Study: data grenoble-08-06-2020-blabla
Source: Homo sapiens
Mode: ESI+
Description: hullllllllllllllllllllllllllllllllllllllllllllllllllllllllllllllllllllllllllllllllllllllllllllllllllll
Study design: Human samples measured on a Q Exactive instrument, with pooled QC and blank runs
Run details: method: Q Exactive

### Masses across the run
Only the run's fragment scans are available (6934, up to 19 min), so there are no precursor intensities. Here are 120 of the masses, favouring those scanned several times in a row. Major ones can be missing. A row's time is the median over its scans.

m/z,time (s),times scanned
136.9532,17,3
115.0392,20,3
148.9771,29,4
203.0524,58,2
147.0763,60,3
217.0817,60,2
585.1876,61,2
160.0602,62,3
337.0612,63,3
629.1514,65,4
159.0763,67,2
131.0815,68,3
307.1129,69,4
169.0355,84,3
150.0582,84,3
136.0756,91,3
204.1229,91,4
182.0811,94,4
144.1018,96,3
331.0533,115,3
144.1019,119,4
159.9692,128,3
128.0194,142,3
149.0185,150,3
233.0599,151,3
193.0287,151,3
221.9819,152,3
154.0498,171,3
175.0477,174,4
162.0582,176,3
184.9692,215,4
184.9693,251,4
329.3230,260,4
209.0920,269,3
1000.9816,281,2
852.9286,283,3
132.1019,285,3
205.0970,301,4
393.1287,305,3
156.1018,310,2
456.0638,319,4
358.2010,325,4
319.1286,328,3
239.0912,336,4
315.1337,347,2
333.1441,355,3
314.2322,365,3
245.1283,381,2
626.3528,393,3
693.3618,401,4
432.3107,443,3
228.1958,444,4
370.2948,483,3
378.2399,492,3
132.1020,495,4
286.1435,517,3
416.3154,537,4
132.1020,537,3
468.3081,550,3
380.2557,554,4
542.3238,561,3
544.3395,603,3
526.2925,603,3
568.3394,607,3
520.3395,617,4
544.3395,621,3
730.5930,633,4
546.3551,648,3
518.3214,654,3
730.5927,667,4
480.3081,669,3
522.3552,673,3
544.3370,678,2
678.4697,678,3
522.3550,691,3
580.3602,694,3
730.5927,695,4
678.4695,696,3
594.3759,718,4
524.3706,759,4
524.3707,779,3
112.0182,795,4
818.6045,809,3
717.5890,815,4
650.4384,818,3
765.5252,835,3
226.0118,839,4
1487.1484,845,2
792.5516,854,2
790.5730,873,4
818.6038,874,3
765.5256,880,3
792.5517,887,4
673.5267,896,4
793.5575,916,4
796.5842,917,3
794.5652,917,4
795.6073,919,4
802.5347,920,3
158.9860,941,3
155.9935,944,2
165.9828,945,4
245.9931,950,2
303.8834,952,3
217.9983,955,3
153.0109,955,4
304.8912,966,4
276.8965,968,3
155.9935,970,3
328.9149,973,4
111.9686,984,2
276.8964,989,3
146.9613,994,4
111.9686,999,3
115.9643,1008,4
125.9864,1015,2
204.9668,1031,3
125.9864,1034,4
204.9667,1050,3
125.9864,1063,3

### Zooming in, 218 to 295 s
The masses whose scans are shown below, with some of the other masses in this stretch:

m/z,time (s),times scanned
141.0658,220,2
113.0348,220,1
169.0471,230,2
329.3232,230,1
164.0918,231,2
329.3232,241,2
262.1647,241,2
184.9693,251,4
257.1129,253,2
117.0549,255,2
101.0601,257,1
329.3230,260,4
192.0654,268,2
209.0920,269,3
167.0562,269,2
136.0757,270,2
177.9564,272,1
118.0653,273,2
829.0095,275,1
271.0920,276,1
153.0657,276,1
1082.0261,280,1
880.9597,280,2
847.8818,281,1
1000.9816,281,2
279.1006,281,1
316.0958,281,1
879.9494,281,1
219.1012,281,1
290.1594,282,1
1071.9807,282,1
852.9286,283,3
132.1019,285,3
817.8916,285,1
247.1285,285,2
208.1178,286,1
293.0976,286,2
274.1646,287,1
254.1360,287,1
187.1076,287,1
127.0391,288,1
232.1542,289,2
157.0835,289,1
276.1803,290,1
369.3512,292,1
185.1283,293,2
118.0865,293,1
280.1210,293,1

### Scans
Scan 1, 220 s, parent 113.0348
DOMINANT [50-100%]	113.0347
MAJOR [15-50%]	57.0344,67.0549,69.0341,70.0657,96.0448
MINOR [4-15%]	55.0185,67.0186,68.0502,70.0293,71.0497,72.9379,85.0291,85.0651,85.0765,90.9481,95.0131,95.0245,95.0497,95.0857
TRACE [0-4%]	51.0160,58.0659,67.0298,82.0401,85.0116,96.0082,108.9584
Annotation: The ion is C4H5N2O2+. Possibly formed in the source.

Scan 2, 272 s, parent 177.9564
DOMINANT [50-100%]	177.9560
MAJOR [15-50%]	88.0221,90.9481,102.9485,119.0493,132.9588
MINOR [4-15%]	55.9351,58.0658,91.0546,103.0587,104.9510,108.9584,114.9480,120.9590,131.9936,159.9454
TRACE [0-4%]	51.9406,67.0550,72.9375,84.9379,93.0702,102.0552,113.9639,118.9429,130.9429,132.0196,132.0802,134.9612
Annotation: Likely inorganic or metal-containing ion.

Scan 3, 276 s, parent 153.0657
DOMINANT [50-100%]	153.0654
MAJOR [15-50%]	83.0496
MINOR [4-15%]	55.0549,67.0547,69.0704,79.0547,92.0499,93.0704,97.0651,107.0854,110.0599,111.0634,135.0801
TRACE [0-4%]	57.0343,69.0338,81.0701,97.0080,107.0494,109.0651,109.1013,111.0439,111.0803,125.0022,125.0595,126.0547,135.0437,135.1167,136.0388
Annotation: The ion is C7H9N2O2+.
Chance of each structure for C7H8N2O2 [M+H]+:
N1-Methyl-2-pyridone-5-carboxamide, Cn1cc(C(N)=O)ccc1=O (0.14)
none of these (0.86)
Fragment ions:
153.0654 = precursor
136.0388 = C7H6NO2+
126.0547 = C6H8NO2+
111.0439 = C6H7O2+
110.0599 = C6H8NO+
97.0651 = C6H9O+
92.0499 = C6H6N+
83.0496 = C5H7O+
81.0701 = C6H9+
79.0547 = C6H7+
69.0704 = C5H9+
69.0338 = C4H5O+
67.0547 = C5H7+
57.0343 = C3H5O+
55.0549 = C4H7+

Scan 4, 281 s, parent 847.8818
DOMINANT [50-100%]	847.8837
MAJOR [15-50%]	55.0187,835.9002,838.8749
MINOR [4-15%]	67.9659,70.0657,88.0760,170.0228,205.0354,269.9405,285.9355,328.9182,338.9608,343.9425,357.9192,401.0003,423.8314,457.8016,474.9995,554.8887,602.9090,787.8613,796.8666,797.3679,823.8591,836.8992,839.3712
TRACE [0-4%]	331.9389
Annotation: Low-mass fragments fit 88.0760 C4H10NO+, 70.0657 C4H8N+. Commonly read as 70.0657 (proline immonium), though other structures fit. Formula: undetermined. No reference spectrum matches.

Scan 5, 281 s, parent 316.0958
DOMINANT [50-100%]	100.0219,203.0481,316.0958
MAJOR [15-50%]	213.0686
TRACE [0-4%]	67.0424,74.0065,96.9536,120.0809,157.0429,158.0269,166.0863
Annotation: Ion C12H18N3O5S+, likely [M+H]+ of C12H17N3O5S; structure open. Class: Carboxylic acids and derivatives.
Fragment ions:
316.0958 = precursor
203.0481 = C7H11N2O3S+
100.0219 = C4H6NS+

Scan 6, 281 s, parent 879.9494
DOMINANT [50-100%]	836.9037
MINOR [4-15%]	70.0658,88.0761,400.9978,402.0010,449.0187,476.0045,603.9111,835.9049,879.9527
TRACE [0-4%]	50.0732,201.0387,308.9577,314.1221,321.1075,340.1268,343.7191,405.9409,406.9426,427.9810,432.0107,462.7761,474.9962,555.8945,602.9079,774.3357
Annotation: Low-mass fragments fit 88.0761 C4H10NO+, 70.0658 C4H8N+. Formula: undetermined. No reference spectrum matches.

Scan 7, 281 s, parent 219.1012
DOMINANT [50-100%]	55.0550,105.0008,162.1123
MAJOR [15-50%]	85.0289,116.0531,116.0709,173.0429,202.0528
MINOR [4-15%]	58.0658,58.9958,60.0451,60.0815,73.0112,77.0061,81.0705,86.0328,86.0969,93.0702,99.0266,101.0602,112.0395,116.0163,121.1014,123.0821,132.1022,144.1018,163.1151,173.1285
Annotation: Low-mass fragments fit 144.1018 C7H14NO2+, 101.0602 C5H9O2+, 93.0702 C7H9+, 86.0969 C5H12N+, 85.0289 C4H5O2+, 81.0705 C6H9+, 60.0815 C3H10N+, 60.0451 C2H6NO+, 58.0658 C3H8N+. Commonly read as 85.0289 (the acylcarnitine marker), though other structures fit. Formula: undetermined. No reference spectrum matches.

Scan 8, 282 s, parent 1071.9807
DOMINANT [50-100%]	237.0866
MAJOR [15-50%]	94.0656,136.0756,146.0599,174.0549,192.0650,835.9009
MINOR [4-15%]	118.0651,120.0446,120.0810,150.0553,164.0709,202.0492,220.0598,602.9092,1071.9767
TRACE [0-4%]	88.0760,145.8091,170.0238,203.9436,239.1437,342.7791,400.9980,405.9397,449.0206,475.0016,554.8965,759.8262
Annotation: Low-mass fragments fit 136.0756 C8H10NO+, 120.0810 C8H10N+, 118.0651 C8H8N+, 94.0656 C6H8N+. Commonly read as 136.0756 (tyrosine immonium), though other structures fit. Formula: undetermined. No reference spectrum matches.

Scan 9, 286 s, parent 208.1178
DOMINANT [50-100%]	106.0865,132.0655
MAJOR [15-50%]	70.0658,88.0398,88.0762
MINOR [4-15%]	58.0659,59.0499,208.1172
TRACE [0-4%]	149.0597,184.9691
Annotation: Tentative composition C8H18NO5+.
Fragment ions:
208.1172 = precursor
132.0655 = C5H10NO3+
106.0865 = C4H12NO2+
88.0762 = C4H10NO+
88.0398 = C3H6NO2+
70.0658 = C4H8N+
59.0499 = C3H7O+
58.0659 = C3H8N+

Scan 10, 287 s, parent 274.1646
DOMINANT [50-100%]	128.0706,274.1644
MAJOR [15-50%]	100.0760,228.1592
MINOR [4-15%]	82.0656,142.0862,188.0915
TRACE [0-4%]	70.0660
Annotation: Ion C13H24NO5+, likely [M+H]+ of C13H23NO5; structure open. Class: Carboxylic acids and derivatives.
Chance of each structure for C13H23NO5 [M+H]+:
O=C(CCN1CCCC1C(=O)O)OCCCCCO (in silico) (0.19)
none of these (0.81)
Fragment ions:
274.1644 = precursor
228.1592 = C12H22NO3+
188.0915 = C8H14NO4+
142.0862 = C7H12NO2+
128.0706 = C6H10NO2+
100.0760 = C5H10NO+
82.0656 = C5H8N+

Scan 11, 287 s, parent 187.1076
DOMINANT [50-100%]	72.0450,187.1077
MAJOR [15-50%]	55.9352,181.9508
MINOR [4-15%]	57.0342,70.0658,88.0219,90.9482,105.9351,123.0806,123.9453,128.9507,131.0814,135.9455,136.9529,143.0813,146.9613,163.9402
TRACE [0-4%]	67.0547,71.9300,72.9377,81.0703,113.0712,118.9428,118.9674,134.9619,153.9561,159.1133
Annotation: The ion is C8H15N2O3+. Another ion of the same compound would help confirm this.
Fragment ions:
187.1077 = precursor
143.0813 = C6H11N2O2+
131.0814 = C5H11N2O2+
72.0450 = C3H6NO+
70.0658 = C4H8N+
57.0342 = C3H5O+

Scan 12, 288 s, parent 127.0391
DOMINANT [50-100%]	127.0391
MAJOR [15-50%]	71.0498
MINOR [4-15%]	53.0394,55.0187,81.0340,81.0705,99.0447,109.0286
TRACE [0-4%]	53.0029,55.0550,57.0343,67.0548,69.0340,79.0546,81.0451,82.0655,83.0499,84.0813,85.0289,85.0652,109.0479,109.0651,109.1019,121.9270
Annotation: The ion is C6H7O3+. Class: Pyrans.
Fragment ions:
127.0391 = precursor
109.0286 = C6H5O2+
99.0447 = C5H7O2+
85.0289 = C4H5O2+
83.0499 = C5H7O+
81.0340 = C5H5O+
71.0498 = C4H7O+
57.0343 = C3H5O+
55.0550 = C4H7+
55.0187 = C3H3O+
53.0394 = C4H5+
53.0029 = C3HO+

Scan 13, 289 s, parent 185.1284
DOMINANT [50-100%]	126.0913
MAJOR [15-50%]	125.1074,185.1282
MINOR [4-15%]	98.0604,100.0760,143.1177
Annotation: The ion is C9H17N2O2+. Class: Pyrrolidines.
Fragment ions:
185.1282 = precursor
143.1177 = C7H15N2O+
126.0913 = C7H12NO+
125.1074 = C7H13N2+
100.0760 = C5H10NO+
98.0604 = C5H8NO+

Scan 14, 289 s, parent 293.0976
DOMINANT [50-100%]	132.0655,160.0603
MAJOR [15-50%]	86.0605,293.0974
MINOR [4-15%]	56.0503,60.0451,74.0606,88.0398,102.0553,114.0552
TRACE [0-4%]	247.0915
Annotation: Level 2: EDTA | C10H16N2O8 | [M+H]+ | O=C(O)CN(CCN(CC(=O)O)CC(=O)O)CC(=O)O Stereochemistry is not determined. (Carboxylic acids and derivatives).
Fragment ions:
293.0974 = precursor
160.0603 = C6H10NO4+ from *CCN(CC(=O)O)CC(=O)O
132.0655 = C5H10NO3+
114.0552 = C5H8NO2+
102.0553 = C4H8NO2+
88.0398 = C3H6NO2+
86.0605 = C4H8NO+
74.0606 = C3H8NO+
60.0451 = C2H6NO+
56.0503 = C3H6N+

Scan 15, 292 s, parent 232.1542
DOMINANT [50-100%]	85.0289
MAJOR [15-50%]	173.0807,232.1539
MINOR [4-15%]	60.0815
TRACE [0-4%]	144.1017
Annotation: C11H22NO4, seen as [M]+: CAR 4:0. The spectrum gives chain length, not branching or attachment site. Compound class: acylcarnitine.
Fragment ions:
232.1539 = precursor
173.0807 = C8H13O4+
144.1017 = C7H14NO2+
85.0289 = C4H5O2+
60.0815 = C3H10N+

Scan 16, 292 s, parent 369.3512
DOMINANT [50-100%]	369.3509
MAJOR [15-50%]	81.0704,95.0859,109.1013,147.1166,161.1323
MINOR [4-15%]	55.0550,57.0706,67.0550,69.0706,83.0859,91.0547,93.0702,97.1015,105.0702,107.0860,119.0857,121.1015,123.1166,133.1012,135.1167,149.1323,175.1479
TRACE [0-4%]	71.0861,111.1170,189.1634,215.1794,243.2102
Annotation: The ion is C27H45+. Class: Steroids and steroid derivatives.
Chance of each structure:
Cholestan-3-One, CC(C)CCCC(C)C1CCC2C3CCC4CC(=O)CCC4(C)C3CCC12C as [M+H-H2O]+ (0.18)
5-beta-cholestan-3-beta,6-beta-diol, CC(C)CCCC(C)C1CCC2C3CC(O)C4CC(O)CCC4(C)C3CCC12C as [M+H-2H2O]+ (0.07)
5beta-cholestane-3alpha,7alpha-diol, CC(C)CCCC(C)C1CCC2C3C(O)CC4CC(O)CCC4(C)C3CCC12C as [M+H-2H2O]+ (0.06)
5alpha-Hydroxycholesterol, CC(C)CCCC(C)C1CCC2C3CCC4(O)CC(O)CCC4(C)C3CCC12C as [M+H-2H2O]+ (0.06)
CC(C)CCCC(C)C1CCC2C3CCC4CC(O)CC(O)C4(C)C3CCC12C as [M+H-2H2O]+ (0.05)
none of these (0.58)
Fragment ions:
369.3509 = precursor
215.1794 = C16H23+
189.1634 = C14H21+
175.1479 = C13H19+
161.1323 = C12H17+
149.1323 = C11H17+
147.1166 = C11H15+
135.1167 = C10H15+
133.1012 = C10H13+
123.1166 = C9H15+
121.1015 = C9H13+
119.0857 = C9H11+
111.1170 = C8H15+
109.1013 = C8H13+
107.0860 = C8H11+
105.0702 = C8H9+
97.1015 = C7H13+
95.0859 = C7H11+
93.0702 = C7H9+
91.0547 = C7H7+
83.0859 = C6H11+
81.0704 = C6H9+
71.0861 = C5H11+
69.0706 = C5H9+
67.0550 = C5H7+
57.0706 = C4H9+
55.0550 = C4H7+

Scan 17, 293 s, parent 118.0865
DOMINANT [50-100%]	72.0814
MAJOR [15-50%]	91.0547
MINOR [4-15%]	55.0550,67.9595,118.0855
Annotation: The ion is C5H12NO2+. Class: Carboxylic acids and derivatives.
Fragment ions:
118.0855 = precursor
72.0814 = C4H10N+
55.0550 = C4H7+

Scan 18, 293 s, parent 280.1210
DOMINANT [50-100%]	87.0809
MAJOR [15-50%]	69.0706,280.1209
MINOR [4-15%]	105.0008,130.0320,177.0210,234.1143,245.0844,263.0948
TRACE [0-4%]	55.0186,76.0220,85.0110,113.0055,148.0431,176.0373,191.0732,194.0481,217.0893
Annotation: The ion is C11H22NO5S+. Class: Carboxylic acids and derivatives.
Fragment ions:
280.1209 = precursor
263.0948 = C11H19O5S+
245.0844 = C11H17O4S+
130.0320 = C5H8NOS+
105.0008 = C3H5O2S+
87.0809 = C5H11O+
69.0706 = C5H9+

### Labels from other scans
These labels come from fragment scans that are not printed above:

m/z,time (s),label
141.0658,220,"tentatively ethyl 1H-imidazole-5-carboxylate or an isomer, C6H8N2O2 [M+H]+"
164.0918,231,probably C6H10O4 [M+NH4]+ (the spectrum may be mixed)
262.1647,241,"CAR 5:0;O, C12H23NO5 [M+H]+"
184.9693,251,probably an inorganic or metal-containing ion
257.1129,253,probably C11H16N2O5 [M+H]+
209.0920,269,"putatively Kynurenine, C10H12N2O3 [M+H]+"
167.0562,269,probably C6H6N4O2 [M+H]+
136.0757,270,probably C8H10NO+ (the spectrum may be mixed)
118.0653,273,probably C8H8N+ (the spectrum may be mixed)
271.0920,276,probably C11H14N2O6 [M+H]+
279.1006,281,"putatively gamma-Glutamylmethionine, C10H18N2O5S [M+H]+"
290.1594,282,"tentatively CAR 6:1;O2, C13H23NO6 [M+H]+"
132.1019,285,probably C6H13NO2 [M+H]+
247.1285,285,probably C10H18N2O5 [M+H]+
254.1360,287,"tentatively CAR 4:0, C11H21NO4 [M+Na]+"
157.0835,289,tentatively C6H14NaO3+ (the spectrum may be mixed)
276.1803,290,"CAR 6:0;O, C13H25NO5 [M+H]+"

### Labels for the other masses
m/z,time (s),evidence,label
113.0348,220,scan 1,probably C4H5N2O2+
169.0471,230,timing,probably [M+Na]+ of the molecule that gives 164.0918 (C6H10O4)
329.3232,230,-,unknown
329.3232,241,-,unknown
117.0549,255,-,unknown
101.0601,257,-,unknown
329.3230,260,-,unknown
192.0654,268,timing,probably [M+H-NH3]+ of the molecule that gives 209.0920 (putatively Kynurenine)
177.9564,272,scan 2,probably an inorganic or metal-containing ion
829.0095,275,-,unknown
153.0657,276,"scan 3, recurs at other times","C7H9N2O2+ (perhaps background, or a peak's tail)"
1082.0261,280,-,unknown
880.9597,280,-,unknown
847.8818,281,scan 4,unknown
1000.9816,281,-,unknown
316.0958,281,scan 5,probably C12H17N3O5S [M+H]+
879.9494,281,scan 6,unknown
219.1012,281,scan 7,unknown
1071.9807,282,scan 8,unknown
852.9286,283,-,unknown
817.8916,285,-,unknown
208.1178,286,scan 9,tentatively C8H18NO5+
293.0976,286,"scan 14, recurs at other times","putatively EDTA, C10H16N2O8 [M+H]+, usually a lab contaminant (perhaps background, or a peak's tail)"
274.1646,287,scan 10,probably C13H23NO5 [M+H]+
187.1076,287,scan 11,probably C8H15N2O3+
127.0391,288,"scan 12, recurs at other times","C6H7O3+ (perhaps background, or a peak's tail)"
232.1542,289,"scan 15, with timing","putatively CAR 4:0, C11H22NO4 [M]+, though it may just be [M+H]+ of the molecule that gives 254.1360 (tentatively CAR 4:0)"
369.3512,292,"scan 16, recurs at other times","C27H45+ (perhaps background, or a peak's tail)"
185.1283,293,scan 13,C9H17N2O2+
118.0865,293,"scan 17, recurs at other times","C5H12NO2+ (perhaps background, or a peak's tail)"
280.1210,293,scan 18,C11H22NO5S+

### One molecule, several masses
- At 231 s, 2 masses probably come from one molecule, C6H10O4: 164.0918 [M+NH4]+ and 169.0471 [M+Na]+.
- At 269 s, 2 masses probably come from one molecule, putatively Kynurenine (C10H12N2O3): 209.0920 [M+H]+ and 192.0654 [M+H-NH3]+.